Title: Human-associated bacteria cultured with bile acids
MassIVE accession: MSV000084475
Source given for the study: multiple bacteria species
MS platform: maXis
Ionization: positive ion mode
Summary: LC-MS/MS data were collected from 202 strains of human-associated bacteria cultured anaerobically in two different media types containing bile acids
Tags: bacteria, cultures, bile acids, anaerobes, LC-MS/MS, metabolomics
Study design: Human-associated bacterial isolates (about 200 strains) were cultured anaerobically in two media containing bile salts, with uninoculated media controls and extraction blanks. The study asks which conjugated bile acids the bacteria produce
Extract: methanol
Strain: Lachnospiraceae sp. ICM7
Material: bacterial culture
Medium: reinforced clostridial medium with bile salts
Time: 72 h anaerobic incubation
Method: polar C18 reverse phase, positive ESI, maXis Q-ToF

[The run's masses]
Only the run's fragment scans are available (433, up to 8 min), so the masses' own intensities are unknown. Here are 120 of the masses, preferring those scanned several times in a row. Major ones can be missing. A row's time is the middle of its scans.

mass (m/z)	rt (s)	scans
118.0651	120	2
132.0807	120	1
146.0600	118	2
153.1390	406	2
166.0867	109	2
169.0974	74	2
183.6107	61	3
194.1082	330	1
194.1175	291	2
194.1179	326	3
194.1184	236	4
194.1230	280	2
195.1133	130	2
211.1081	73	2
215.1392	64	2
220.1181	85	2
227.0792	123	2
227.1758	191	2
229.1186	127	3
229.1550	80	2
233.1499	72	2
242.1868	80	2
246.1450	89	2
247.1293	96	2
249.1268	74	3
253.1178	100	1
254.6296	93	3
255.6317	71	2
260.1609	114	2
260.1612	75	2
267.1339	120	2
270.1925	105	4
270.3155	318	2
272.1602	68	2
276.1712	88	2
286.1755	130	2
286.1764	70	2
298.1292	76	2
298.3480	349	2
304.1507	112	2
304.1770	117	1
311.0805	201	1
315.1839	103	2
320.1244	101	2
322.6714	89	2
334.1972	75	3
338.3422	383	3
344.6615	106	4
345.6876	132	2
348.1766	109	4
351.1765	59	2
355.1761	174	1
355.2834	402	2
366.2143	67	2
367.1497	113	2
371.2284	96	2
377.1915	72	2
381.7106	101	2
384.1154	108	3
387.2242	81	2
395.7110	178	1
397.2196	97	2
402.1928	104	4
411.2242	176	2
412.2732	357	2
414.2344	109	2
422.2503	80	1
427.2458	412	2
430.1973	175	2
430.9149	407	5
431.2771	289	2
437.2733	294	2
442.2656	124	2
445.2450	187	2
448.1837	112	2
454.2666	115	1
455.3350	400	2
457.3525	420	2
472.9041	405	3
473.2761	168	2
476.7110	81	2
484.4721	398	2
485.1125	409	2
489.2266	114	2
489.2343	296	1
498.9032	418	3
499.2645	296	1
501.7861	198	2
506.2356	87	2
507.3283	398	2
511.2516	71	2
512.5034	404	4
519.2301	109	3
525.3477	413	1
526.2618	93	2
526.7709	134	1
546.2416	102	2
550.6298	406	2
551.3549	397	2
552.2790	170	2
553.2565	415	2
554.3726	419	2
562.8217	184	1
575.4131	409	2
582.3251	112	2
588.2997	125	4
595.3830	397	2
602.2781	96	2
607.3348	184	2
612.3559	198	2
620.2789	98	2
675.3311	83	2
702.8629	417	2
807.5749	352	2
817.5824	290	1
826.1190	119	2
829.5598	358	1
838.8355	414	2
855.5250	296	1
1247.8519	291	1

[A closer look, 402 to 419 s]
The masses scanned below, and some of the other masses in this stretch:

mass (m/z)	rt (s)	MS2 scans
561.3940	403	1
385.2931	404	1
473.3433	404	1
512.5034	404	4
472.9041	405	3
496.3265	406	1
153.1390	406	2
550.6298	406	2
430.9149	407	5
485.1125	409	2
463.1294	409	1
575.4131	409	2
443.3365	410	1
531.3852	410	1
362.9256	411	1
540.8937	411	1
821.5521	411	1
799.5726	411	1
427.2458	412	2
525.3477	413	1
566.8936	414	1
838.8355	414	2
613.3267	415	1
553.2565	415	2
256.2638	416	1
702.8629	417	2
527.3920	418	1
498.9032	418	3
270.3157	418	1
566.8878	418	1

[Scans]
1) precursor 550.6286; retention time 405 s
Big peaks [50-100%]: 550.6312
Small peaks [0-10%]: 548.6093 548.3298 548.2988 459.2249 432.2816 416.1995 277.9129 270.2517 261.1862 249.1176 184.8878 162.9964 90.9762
Tentative composition C38H80N+.

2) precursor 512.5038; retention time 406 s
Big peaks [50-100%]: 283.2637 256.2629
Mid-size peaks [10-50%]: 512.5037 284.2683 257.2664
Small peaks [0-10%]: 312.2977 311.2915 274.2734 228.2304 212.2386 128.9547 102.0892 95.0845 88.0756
The ion is C32H66NO3+. A better scan would help confirm this.
Assigned peaks:
- 512.5037 = C32H66NO3+ precursor
- 283.2637 = C18H35O2+
- 274.2734 = C16H36NO2+
- 256.2629 = C16H34NO+
- 88.0756 = C4H10NO+

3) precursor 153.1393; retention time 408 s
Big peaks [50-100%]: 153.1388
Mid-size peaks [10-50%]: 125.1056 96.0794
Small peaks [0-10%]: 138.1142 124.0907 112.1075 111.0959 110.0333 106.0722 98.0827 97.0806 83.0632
The ion is C9H17N2+. A better scan would help confirm this.

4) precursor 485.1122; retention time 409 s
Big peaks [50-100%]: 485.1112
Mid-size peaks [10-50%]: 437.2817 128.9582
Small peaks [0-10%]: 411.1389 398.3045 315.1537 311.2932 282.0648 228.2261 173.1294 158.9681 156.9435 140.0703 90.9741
Tentative composition C23H21F3N2NaO3S+. Another ion of the same compound would help confirm this.

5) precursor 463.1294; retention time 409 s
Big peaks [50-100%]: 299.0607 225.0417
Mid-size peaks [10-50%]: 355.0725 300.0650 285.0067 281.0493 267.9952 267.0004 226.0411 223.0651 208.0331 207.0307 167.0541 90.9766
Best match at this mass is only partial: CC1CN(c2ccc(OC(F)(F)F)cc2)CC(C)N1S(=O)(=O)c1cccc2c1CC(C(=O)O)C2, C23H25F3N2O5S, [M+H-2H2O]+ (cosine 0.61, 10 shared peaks). Formula: undetermined.

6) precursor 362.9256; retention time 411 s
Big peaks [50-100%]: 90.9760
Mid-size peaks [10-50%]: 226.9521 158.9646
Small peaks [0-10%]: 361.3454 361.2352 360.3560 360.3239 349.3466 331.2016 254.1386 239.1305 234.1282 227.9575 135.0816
Reads as salt cluster ion.

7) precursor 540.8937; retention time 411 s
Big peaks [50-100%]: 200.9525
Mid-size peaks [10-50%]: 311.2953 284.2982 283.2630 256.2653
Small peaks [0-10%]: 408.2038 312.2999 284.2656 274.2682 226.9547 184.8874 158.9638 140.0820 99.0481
Reads as inorganic or metal-containing ion. A better scan would help confirm this.

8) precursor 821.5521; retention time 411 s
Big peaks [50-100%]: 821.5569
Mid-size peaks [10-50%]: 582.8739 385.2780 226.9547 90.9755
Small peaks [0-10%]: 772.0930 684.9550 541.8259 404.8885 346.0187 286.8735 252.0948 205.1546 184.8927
Tentative composition C48H78NaO9+. Another ion of the same compound would help confirm this.

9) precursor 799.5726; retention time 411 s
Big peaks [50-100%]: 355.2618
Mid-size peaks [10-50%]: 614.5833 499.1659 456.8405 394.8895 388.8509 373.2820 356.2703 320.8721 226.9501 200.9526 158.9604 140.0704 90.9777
Tentative composition C48H79O9+. A better scan would help confirm this. Much of the strong signal is not assigned to this ion.

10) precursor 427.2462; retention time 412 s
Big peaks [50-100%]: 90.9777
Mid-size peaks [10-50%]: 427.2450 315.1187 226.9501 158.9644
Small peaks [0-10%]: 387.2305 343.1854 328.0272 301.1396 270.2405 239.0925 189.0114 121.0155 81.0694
Tentative composition C24H36NaO5+. A better scan would help confirm this.

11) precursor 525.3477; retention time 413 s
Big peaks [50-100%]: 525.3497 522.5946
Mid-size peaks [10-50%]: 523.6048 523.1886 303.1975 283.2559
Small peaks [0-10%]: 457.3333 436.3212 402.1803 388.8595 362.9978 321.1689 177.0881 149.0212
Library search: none. Formula: undetermined.

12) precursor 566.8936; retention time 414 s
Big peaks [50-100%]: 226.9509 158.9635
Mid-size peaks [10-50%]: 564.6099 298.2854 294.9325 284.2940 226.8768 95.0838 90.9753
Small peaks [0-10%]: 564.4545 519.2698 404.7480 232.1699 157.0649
Reads as inorganic or metal-containing ion. A better scan would help confirm this.

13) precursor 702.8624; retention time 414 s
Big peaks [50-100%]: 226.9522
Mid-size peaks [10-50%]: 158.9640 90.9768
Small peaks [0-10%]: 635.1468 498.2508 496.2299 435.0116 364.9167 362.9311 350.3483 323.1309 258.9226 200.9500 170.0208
Reads as salt cluster ion. A better scan would help confirm this.

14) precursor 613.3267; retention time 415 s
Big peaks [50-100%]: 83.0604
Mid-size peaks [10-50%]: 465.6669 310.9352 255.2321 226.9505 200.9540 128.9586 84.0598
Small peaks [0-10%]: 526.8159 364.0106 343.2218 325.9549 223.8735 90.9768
Tentative composition C34H37N12+. A better scan would help confirm this. Much of the strong signal is not assigned to this ion.

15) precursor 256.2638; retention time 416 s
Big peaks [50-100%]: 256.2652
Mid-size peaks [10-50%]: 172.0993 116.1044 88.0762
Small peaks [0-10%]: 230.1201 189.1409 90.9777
C16H34NO+; most likely C16H33NO as [M+H]+. No structure assigned.

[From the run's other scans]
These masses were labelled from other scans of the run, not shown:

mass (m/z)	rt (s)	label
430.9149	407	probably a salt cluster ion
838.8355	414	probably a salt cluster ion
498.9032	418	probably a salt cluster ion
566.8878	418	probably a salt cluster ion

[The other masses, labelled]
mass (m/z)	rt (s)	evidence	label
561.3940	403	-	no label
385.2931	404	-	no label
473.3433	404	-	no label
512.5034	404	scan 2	probably C32H66NO3+
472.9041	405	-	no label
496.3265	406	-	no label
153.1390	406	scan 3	probably C9H17N2+
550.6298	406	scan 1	tentatively C38H80N+
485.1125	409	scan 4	tentatively C23H21F3N2NaO3S+
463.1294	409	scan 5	no label
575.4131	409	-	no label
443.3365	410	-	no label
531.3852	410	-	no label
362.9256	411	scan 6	probably a salt cluster ion
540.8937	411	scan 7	probably an inorganic or metal-containing ion
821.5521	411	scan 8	tentatively C48H78NaO9+
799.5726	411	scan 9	tentatively C48H79O9+ (the spectrum may be mixed)
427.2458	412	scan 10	tentatively C24H36NaO5+
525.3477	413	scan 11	no label
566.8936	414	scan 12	probably an inorganic or metal-containing ion
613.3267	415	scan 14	tentatively C34H37N12+ (the spectrum may be mixed)
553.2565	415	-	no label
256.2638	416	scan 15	probably C16H33NO [M+H]+
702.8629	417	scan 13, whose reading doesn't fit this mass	no label
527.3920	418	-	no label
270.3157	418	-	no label